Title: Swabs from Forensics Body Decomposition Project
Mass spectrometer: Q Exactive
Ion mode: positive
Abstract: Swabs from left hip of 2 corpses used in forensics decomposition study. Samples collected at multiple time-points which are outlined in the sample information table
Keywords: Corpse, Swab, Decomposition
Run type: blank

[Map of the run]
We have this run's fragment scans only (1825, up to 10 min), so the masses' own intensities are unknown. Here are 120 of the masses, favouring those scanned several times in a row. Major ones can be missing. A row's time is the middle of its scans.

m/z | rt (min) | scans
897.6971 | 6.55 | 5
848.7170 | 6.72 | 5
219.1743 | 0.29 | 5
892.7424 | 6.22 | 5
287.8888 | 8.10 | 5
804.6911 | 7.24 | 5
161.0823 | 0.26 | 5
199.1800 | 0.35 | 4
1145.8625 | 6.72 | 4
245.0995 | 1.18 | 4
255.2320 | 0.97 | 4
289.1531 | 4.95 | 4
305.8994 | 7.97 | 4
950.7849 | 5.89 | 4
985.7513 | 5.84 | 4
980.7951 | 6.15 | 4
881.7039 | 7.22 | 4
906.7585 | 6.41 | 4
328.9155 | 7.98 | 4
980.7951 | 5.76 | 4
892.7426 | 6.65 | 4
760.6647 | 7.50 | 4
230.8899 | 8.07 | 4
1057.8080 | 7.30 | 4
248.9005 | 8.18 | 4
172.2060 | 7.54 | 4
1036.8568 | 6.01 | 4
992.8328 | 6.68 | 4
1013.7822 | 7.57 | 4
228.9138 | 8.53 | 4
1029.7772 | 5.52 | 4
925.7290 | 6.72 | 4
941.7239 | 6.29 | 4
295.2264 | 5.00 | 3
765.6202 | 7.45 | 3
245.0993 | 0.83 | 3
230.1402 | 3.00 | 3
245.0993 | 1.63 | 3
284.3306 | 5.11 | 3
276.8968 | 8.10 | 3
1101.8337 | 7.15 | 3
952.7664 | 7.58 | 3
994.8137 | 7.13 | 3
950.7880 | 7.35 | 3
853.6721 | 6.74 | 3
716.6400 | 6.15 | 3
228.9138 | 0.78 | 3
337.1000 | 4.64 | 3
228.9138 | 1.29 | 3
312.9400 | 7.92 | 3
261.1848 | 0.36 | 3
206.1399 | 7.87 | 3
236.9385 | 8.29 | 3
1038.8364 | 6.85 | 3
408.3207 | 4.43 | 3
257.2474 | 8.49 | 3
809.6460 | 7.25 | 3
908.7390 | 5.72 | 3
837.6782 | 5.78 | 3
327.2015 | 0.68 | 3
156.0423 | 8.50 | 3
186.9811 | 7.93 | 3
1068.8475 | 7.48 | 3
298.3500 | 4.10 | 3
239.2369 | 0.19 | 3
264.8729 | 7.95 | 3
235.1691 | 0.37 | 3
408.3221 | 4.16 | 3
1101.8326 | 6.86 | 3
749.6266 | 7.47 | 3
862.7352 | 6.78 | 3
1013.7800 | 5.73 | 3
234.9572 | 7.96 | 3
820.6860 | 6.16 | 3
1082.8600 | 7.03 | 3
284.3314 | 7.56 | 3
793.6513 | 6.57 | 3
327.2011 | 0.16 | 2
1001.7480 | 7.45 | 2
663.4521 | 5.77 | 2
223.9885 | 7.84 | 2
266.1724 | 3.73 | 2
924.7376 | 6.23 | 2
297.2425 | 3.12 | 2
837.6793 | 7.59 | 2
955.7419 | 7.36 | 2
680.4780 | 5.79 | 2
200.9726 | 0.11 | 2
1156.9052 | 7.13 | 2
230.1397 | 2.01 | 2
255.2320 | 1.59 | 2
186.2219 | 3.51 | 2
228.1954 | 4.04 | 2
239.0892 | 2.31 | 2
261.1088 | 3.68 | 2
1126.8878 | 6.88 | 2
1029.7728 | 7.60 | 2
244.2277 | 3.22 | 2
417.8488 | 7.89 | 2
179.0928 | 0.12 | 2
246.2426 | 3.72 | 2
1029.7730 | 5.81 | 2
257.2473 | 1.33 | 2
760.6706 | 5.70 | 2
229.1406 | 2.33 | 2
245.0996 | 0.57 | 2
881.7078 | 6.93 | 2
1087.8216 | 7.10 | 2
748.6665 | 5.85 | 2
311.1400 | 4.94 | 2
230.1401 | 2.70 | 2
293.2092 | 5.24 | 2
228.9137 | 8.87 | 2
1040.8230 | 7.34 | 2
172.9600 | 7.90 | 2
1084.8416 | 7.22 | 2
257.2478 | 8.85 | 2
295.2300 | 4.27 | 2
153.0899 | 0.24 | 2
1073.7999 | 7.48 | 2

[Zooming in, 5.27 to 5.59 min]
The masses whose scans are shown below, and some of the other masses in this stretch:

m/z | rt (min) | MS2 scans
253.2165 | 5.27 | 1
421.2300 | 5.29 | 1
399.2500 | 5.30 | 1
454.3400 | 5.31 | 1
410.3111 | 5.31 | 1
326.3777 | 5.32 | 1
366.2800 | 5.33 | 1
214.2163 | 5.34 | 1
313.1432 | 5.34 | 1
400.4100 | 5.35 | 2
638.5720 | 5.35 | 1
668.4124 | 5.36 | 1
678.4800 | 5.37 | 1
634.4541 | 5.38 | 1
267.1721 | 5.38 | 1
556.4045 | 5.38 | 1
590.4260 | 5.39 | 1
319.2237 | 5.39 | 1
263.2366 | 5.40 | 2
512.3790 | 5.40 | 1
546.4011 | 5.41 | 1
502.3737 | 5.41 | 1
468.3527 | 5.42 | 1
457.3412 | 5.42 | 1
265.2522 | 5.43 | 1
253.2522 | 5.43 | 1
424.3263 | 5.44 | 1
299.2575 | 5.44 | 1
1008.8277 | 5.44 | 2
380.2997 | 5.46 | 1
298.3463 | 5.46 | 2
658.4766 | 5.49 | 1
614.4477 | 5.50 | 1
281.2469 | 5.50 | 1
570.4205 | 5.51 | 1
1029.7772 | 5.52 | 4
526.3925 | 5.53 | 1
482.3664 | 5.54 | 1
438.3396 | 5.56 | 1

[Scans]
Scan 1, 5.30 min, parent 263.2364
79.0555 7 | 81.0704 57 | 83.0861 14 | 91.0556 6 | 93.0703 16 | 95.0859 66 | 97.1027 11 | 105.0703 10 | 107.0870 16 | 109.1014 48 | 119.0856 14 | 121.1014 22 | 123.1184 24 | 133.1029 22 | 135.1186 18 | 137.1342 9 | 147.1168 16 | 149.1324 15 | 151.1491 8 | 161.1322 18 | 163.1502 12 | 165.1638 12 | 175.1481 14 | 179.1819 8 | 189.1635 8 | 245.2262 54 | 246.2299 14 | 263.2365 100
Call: The ion is C18H31O+.
Peaks: 79.0555 C6H7+ | 81.0704 C6H9+ | 83.0861 C6H11+ | 91.0556 C7H7+ | 93.0703 C7H9+ | 95.0859 C7H11+ | 97.1027 C7H13+ | 105.0703 C8H9+ | 107.0870 C8H11+ | 109.1014 C8H13+ | 119.0856 C9H11+ | 121.1014 C9H13+ | 123.1184 C9H15+ | 147.1168 C11H15+ | 149.1324 C11H17+ | 151.1491 C11H19+ | 161.1322 C12H17+ | 165.1638 C12H21+ (C6H10O lost) | 175.1481 C13H19+ (C5H12O lost) | 189.1635 C14H21+ (C4H10O lost) | 245.2262 C18H29+ (H2O lost) | 263.2365 C18H31O+ (precursor)

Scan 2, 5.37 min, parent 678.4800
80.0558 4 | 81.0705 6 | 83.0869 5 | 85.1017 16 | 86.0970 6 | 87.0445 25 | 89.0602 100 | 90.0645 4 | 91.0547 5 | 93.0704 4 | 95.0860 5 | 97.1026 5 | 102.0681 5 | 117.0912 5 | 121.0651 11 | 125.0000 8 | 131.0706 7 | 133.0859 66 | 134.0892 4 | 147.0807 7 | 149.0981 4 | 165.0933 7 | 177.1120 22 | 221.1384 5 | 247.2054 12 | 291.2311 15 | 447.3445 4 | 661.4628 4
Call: Tentatively CCCCCCCCCc1ccc(OCCOCCOCCOCCOCCOCCOCCOCCOCCOCCO)cc1 or a related isomer (C35H64O11, [M+NH4]+).
Peaks: 81.0705 C6H9+ | 83.0869 C6H11+ | 85.1017 C6H13+ | 87.0445 C4H7O2+ | 89.0602 C4H9O2+ | 91.0547 C7H7+ | 93.0704 C7H9+ | 95.0860 C7H11+ | 97.1026 C7H13+ | 117.0912 C6H13O2+ | 121.0651 C8H9O+ | 131.0706 C6H11O3+ | 133.0859 C6H13O3+ | 147.0807 C10H11O+ | 177.1120 C8H17O4+ | 221.1384 C10H21O5+ | 247.2054 C17H27O+ | 291.2311 C19H31O2+
Possible structures for C35H64O11 [M+NH4]+ (probability): CCCCCCCCCc1ccc(OCCOCCOCCOCCOCCOCCOCCOCCOCCOCCO)cc1, p=0.17 | CCCCCCC(C)(C)c1ccc(OCCOCCOCCOCCOCCOCCOCCOCCOCCOCCO)cc1, p=0.14 | CC(C)CC(C)CC(C)c1ccc(OCCOCCOCCOCCOCCOCCOCCOCCOCCOCCO)cc1, p=0.06 | not listed, p=0.63

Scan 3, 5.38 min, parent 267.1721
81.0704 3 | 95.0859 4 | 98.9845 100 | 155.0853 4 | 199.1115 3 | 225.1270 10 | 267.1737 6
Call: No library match. Tentative formulas, best first: C12H28O4P+ 0.24. Neutral losses: C3H6 to 225.1270.

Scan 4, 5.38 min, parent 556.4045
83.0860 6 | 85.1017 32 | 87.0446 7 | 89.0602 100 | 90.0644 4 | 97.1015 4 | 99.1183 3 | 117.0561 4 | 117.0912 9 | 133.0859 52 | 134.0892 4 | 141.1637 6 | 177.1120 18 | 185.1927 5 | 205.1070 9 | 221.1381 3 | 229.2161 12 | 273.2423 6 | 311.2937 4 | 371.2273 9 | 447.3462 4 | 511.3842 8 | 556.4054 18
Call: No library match. Tentative formulas, best first: C27H58NO10+ 0.87. If right, neutral C27H54O10, [M+NH4]+. Assuming C27H58NO10+: peaks explained: 511.3842 C26H55O9+, 371.2273 C16H35O9+, 273.2423 C16H33O3+, 229.2161 C14H29O2+, 205.1070 C9H17O5+, 177.1120 C8H17O4+, 141.1637 C10H21+, 133.0859 C6H13O3+, 117.0912 C6H13O2+, 117.0561 C5H9O3+, 89.0602 C4H9O2+, 87.0446 C4H7O2+, 85.1017 C6H13+, 83.0860 C6H11+.

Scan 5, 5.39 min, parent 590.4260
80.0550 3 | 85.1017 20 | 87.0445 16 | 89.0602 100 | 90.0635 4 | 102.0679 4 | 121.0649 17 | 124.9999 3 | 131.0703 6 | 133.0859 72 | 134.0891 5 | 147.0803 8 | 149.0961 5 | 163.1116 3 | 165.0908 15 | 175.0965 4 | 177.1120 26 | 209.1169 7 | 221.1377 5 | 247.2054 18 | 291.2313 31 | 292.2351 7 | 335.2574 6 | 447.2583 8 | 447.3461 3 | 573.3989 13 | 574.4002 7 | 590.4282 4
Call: Tentatively CCCCCCCCCc1ccc(OCCOCCOCCOCCOCCOCCOCCOCCO)cc1 or a related isomer (C31H56O9, [M+NH4]+). Class: Phenol ethers.
Peaks: 85.1017 C6H13+ | 87.0445 C4H7O2+ | 121.0649 C8H9O+ | 131.0703 C6H11O3+ | 147.0803 C10H11O+ | 149.0961 C10H13O+ | 165.0908 C10H13O2+ | 209.1169 C12H17O3+ | 247.2054 C17H27O+ | 291.2313 C19H31O2+ | 447.2583 C22H39O9+ | 573.3989 C31H57O9+ (NH3 lost) | 574.4002 C30H56NO9+ (CH4 lost) | 590.4282 C31H60NO9+ (precursor)
Possible structures for C31H56O9 [M+NH4]+ (probability): CCCCCCCCCc1ccc(OCCOCCOCCOCCOCCOCCOCCOCCO)cc1, p=0.30 | CCCCCCC(C)(C)c1ccc(OCCOCCOCCOCCOCCOCCOCCOCCO)cc1, p=0.20 | not listed, p=0.50

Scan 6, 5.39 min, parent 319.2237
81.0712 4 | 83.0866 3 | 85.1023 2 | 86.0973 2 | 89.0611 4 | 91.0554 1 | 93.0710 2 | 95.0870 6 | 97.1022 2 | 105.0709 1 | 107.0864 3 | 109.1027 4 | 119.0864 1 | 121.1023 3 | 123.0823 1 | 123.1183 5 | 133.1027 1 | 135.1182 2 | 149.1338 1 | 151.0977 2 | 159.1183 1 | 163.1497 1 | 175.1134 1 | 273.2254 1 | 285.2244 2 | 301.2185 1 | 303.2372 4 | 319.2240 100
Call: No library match. Tentative formulas, best first: C15H31N2O5+ 0.12. By mass alone: 163.1497 C12H19+, 159.1183 C12H15+, 149.1338 C11H17+, 135.1182 C10H15+, 133.1027 C10H13+, 123.1183 C9H15+, 121.1023 C9H13+, 119.0864 C9H11+, 109.1027 C8H13+, 107.0864 C8H11+, 105.0709 C8H9+, 97.1022 C7H13+, 95.0870 C7H11+, 93.0710 C7H9+, 91.0554 C7H7+, 89.0611 C4H9O2+, 86.0973 C5H12N+, 85.1023 C6H13+, 83.0866 C6H11+, 81.0712 C6H9+.

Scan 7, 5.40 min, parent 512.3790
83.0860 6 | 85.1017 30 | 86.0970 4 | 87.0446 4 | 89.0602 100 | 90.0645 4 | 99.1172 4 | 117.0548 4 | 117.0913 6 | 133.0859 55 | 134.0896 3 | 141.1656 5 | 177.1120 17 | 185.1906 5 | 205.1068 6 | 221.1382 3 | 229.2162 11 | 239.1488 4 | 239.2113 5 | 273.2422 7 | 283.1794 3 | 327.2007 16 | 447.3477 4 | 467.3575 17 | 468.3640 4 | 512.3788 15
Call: C25H54NO9+; most likely C25H50O9 as [M+NH4]+. No structure assigned. Class: Carboxylic acids and derivatives. This scan alone may not settle the call.
Peaks: 83.0860 C6H11+ | 85.1017 C6H13+ | 89.0602 C4H9O2+ | 99.1172 C7H15+ | 117.0913 C6H13O2+ | 133.0859 C6H13O3+ | 177.1120 C8H17O4+ | 185.1906 C12H25O+ | 205.1068 C9H17O5+ | 229.2162 C14H29O2+ | 273.2422 C16H33O3+ | 327.2007 C14H31O8+ | 467.3575 C24H51O8+ (CH3NO lost) | 512.3788 C25H54NO9+ (precursor)

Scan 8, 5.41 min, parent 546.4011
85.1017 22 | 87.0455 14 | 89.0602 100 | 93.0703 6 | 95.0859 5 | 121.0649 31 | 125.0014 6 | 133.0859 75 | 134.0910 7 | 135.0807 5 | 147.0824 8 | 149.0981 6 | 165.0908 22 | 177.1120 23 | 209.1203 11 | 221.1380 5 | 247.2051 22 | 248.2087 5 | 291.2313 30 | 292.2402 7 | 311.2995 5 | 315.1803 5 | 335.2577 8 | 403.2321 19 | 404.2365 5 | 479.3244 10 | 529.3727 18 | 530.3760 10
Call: Tentatively CCCCCCCCCc1ccc(OCCOCCOCCOCCOCCOCCOCCO)cc1 or a related isomer (C29H52O8, [M+NH4]+). Class: Benzene and substituted derivatives.
Peaks: 85.1017 C6H13+ | 87.0455 C4H7O2+ | 93.0703 C7H9+ | 95.0859 C7H11+ | 121.0649 C8H9O+ | 135.0807 C9H11O+ | 165.0908 C10H13O2+ | 247.2051 C17H27O+ | 291.2313 C19H31O2+ | 315.1803 C16H27O6+ | 403.2321 C20H35O8+ | 529.3727 C29H53O8+ (NH3 lost)
Possible structures for C29H52O8 [M+NH4]+ (probability): CCCCCCCCCc1ccc(OCCOCCOCCOCCOCCOCCOCCO)cc1, p=0.22 | CCCCCCC(C)(C)c1ccc(OCCOCCOCCOCCOCCOCCOCCO)cc1, p=0.18 | not listed, p=0.60

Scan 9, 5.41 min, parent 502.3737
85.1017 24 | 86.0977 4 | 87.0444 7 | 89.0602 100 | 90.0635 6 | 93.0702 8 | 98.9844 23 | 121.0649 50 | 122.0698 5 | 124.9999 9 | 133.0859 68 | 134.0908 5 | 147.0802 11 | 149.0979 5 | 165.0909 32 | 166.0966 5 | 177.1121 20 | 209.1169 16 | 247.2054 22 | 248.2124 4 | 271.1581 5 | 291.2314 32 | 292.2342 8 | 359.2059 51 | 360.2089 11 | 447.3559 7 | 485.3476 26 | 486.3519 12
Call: C27H52NO7+; most likely C27H48O7 as [M+NH4]+. No structure assigned. Class: Benzene and substituted derivatives.
Peaks: 85.1017 C6H13+ | 87.0444 C4H7O2+ | 93.0702 C7H9+ | 121.0649 C8H9O+ | 147.0802 C10H11O+ | 165.0909 C10H13O2+ | 209.1169 C12H17O3+ | 247.2054 C17H27O+ | 359.2059 C18H31O7+ | 485.3476 C27H49O7+ (NH3 lost)
Possible structures for C27H48O7 [M+NH4]+ (probability): CCCCCCC(C)(C)c1ccc(OCCOCCOCCOCCOCCOCCO)cc1, p=0.21 | CCCCCCCCCc1ccc(OCCOCCOCCOCCOCCOCCO)cc1, p=0.14 | not listed, p=0.65

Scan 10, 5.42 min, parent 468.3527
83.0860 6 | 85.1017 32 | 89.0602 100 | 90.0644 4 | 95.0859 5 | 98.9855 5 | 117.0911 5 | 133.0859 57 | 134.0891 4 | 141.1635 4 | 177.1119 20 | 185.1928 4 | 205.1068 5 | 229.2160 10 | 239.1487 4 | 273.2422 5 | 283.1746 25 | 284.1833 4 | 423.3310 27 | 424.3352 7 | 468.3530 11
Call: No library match. Tentative formulas, best first: C23H50NO8+ 0.44. Neutral losses: CH3NO to 423.3310. By mass alone: 89.0602 C4H9O2+, 85.1017 C6H13+, 83.0860 C6H11+.

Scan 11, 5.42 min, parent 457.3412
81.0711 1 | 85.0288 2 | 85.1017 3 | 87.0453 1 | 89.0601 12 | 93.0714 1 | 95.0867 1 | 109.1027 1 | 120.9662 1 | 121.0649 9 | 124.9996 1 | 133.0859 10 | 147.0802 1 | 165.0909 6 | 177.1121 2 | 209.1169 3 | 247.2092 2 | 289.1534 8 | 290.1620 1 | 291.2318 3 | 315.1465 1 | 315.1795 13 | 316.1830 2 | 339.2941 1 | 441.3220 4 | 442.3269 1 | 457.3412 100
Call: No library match. No confident formula. By mass alone: 109.1027 C8H13+, 95.0867 C7H11+, 93.0714 C7H9+, 89.0601 C4H9O2+, 87.0453 C4H7O2+, 85.1017 C6H13+, 85.0288 C4H5O2+, 81.0711 C6H9+.

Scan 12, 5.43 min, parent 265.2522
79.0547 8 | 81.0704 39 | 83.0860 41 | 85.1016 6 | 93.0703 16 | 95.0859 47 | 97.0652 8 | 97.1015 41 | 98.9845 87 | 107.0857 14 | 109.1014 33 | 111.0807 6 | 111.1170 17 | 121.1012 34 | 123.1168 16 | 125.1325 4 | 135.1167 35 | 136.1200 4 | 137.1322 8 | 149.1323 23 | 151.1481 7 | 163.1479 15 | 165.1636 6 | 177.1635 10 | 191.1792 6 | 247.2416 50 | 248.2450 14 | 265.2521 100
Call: The ion is C18H33O+.
Peaks: 79.0547 C6H7+ | 81.0704 C6H9+ | 83.0860 C6H11+ | 85.1016 C6H13+ | 93.0703 C7H9+ | 95.0859 C7H11+ | 97.0652 C6H9O+ | 97.1015 C7H13+ | 107.0857 C8H11+ | 109.1014 C8H13+ | 111.0807 C7H11O+ | 111.1170 C8H15+ | 121.1012 C9H13+ | 123.1168 C9H15+ | 125.1325 C9H17+ | 135.1167 C10H15+ | 137.1322 C10H17+ | 149.1323 C11H17+ | 151.1481 C11H19+ | 163.1479 C12H19+ | 165.1636 C12H21+ | 177.1635 C13H21+ (C5H12O lost) | 191.1792 C14H23+ (C4H10O lost) | 247.2416 C18H31+ (H2O lost) | 265.2521 C18H33O+ (precursor)

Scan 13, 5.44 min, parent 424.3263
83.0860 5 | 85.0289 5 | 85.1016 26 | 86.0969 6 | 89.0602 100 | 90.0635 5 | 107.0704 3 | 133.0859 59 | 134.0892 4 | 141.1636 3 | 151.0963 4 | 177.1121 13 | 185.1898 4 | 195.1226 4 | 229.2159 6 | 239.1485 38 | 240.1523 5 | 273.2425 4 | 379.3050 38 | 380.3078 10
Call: Tentative composition C21H46NO7+.
Peaks: 83.0860 C6H11+ | 85.0289 C4H5O2+ | 85.1016 C6H13+ | 89.0602 C4H9O2+ | 133.0859 C6H13O3+ | 151.0963 C6H15O4+ | 177.1121 C8H17O4+ | 229.2159 C14H29O2+ | 239.1485 C10H23O6+ | 379.3050 C20H43O6+ (CH3NO lost)
Possible structures for C21H42O7 [M+NH4]+ (probability): CCCCCCCCCCOCCOCCOCCOCCOCCOC=O (in silico), p=0.13 | not listed, p=0.87

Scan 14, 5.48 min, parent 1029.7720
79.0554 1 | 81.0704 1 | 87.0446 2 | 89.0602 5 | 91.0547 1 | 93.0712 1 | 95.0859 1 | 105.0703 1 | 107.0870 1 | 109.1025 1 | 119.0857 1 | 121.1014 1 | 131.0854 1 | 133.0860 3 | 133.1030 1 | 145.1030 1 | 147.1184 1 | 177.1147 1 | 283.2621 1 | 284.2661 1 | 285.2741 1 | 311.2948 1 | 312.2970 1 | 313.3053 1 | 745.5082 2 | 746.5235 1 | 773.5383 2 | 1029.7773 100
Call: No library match. No confident formula. By mass alone: 147.1184 C11H15+, 121.1014 C9H13+, 119.0857 C9H11+, 109.1025 C8H13+, 107.0870 C8H11+, 105.0703 C8H9+, 95.0859 C7H11+, 93.0712 C7H9+, 91.0547 C7H7+, 89.0602 C4H9O2+, 87.0446 C4H7O2+, 81.0704 C6H9+, 79.0554 C6H7+.

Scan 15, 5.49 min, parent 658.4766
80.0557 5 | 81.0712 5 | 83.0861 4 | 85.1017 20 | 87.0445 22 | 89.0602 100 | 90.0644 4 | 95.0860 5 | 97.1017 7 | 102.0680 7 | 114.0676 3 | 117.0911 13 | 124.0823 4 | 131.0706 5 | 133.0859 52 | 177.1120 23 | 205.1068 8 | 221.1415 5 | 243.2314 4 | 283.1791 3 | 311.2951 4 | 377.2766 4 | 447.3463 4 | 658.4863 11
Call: C32H68NO12+; most likely C32H64O12 as [M+NH4]+. No structure assigned. This scan alone may not settle the call.
Peaks: 81.0712 C6H9+ | 83.0861 C6H11+ | 85.1017 C6H13+ | 87.0445 C4H7O2+ | 89.0602 C4H9O2+ | 95.0860 C7H11+ | 97.1017 C7H13+ | 117.0911 C6H13O2+ | 131.0706 C6H11O3+ | 133.0859 C6H13O3+ | 177.1120 C8H17O4+ | 205.1068 C9H17O5+ | 311.2951 C20H39O2+
Possible structures for C32H64O12 [M+NH4]+ (probability): CCCCCCCCCCCC(=O)OCCOCCOCCOCCOCCOCCOCCOCCOCCOCCO, p=0.05 | CCCCCCCCCCOCCOCCOCCOCCOCCOCCOCCOCCOCCOCCOC(C)=O, p=0.04 | CCCCCCCCCCCCOCCOCCOCCOCCOCCOCCOCCOCCOCCOCC(=O)O, p=0.03 | CCCCCCCCCCCOCCOCCOCCOCCOCCOCCOCCOCCOCCOCCC(=O)O (in silico), p=0.03 | not listed, p=0.85

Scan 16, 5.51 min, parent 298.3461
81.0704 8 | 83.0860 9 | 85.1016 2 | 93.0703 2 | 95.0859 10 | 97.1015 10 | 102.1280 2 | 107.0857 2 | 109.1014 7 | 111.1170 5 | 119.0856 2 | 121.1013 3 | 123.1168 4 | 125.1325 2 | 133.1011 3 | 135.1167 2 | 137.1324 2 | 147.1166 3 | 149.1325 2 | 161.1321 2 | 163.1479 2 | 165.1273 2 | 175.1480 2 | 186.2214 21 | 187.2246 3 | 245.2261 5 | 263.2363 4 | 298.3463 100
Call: The ion is C20H44N+. This scan alone may not settle the call.

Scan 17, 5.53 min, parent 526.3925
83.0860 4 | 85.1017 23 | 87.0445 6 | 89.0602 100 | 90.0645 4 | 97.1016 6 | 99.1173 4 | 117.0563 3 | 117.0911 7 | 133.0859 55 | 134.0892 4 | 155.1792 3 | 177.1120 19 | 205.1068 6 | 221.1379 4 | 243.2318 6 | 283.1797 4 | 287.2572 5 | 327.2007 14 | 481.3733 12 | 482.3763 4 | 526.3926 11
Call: C26H56NO9+; most likely C26H52O9 as [M+NH4]+. No structure assigned. Class: Carboxylic acids and derivatives.
Peaks: 83.0860 C6H11+ | 85.1017 C6H13+ | 87.0445 C4H7O2+ | 89.0602 C4H9O2+ | 97.1016 C7H13+ | 99.1173 C7H15+ | 117.0911 C6H13O2+ | 133.0859 C6H13O3+ | 177.1120 C8H17O4+ | 205.1068 C9H17O5+ | 243.2318 C15H31O2+ | 287.2572 C17H35O3+ | 327.2007 C14H31O8+ | 481.3733 C25H53O8+ (CH3NO lost) | 526.3926 C26H56NO9+ (precursor)
Possible structures for C26H52O9 [M+NH4]+ (probability): CCCCCCCCCCCOCCOCCOCCOCCOCCOCCOCCOC=O (in silico), p=0.14 | not listed, p=0.86

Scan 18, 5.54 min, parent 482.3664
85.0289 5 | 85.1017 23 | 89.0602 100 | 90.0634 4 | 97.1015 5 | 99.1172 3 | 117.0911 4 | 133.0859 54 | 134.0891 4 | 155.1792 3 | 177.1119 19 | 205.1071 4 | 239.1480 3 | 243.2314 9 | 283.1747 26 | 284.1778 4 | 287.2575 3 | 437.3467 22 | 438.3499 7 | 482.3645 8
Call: C24H52NO8+; most likely C24H48O8 as [M+NH4]+. No structure assigned. Class: Carboxylic acids and derivatives.
Peaks: 85.0289 C4H5O2+ | 85.1017 C6H13+ | 89.0602 C4H9O2+ | 97.1015 C7H13+ | 117.0911 C6H13O2+ | 133.0859 C6H13O3+ | 177.1119 C8H17O4+ | 243.2314 C15H31O2+ | 283.1747 C12H27O7+ | 437.3467 C23H49O7+ (CH3NO lost) | 482.3645 C24H52NO8+ (precursor)

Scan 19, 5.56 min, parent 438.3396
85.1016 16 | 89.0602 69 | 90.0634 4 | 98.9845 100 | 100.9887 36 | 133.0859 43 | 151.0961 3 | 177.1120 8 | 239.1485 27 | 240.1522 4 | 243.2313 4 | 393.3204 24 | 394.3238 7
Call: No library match. No confident formula. Neutral losses: CH3NO to 393.3204. By mass alone: 89.0602 C4H9O2+, 85.1016 C6H13+.

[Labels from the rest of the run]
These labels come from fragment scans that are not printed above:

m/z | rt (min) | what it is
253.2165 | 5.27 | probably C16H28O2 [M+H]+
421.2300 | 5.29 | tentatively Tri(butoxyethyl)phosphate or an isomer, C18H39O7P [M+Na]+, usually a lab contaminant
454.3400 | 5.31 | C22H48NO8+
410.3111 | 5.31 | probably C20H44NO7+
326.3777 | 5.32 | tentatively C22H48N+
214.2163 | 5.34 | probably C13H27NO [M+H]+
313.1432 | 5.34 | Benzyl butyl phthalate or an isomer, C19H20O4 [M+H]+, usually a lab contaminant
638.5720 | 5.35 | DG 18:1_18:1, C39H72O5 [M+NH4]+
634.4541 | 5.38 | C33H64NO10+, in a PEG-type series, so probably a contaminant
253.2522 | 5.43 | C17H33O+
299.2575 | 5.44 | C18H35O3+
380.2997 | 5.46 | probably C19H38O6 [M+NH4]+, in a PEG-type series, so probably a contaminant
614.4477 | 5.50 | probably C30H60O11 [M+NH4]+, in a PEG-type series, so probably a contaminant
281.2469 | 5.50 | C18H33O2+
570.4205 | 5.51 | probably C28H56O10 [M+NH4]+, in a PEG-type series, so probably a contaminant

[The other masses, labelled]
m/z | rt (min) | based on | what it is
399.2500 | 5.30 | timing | probably [M+H]+ of the molecule that gives 421.2300 (tentatively Tri(butoxyethyl)phosphate or an isomer), usually a lab contaminant
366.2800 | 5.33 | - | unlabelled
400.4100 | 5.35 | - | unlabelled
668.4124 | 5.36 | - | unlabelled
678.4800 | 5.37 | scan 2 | tentatively CCCCCCCCCc1ccc(OCCOCCOCCOCCOCCOCCOCCOCCOCCOCCO)cc1 or an isomer, C35H64O11 [M+NH4]+, usually a lab contaminant
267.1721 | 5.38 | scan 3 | unlabelled
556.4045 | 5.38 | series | probably a PEG-type polymer or detergent, one of a series with steps of C2H4O
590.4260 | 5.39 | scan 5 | tentatively CCCCCCCCCc1ccc(OCCOCCOCCOCCOCCOCCOCCOCCO)cc1 or an isomer, C31H56O9 [M+NH4]+, usually a lab contaminant
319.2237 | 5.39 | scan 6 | unlabelled
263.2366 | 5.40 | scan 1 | C18H31O+
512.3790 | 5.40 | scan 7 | probably C25H50O9 [M+NH4]+, in a PEG-type series, so probably a contaminant
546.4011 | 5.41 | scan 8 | tentatively CCCCCCCCCc1ccc(OCCOCCOCCOCCOCCOCCOCCO)cc1 or an isomer, C29H52O8 [M+NH4]+, usually a lab contaminant
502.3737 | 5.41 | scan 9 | probably C27H48O7 [M+NH4]+, in a PEG-type series, so probably a contaminant
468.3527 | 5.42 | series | probably a PEG-type polymer or detergent, one of a series with steps of C2H4O
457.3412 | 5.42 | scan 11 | unlabelled
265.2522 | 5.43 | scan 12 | C18H33O+
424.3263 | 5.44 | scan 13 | tentatively C21H46NO7+, in a PEG-type series, so probably a contaminant
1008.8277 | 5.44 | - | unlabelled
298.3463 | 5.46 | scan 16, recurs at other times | probably C20H44N+ (perhaps background, or a peak's tail)
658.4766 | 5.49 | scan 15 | probably C32H64O12 [M+NH4]+, in a PEG-type series, so probably a contaminant
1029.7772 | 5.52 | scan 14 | unlabelled
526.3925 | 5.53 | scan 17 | probably C26H52O9 [M+NH4]+, in a PEG-type series, so probably a contaminant
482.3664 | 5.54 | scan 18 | probably C24H48O8 [M+NH4]+, in a PEG-type series, so probably a contaminant
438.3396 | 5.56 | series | probably a PEG-type polymer or detergent, one of a series with steps of C2H4O

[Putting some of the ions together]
- At 5.29 min, 2 masses probably come from one molecule, tentatively Tri(butoxyethyl)phosphate or an isomer (C18H39O7P), usually a lab contaminant: 421.2300 [M+Na]+ and 399.2500 [M+H]+.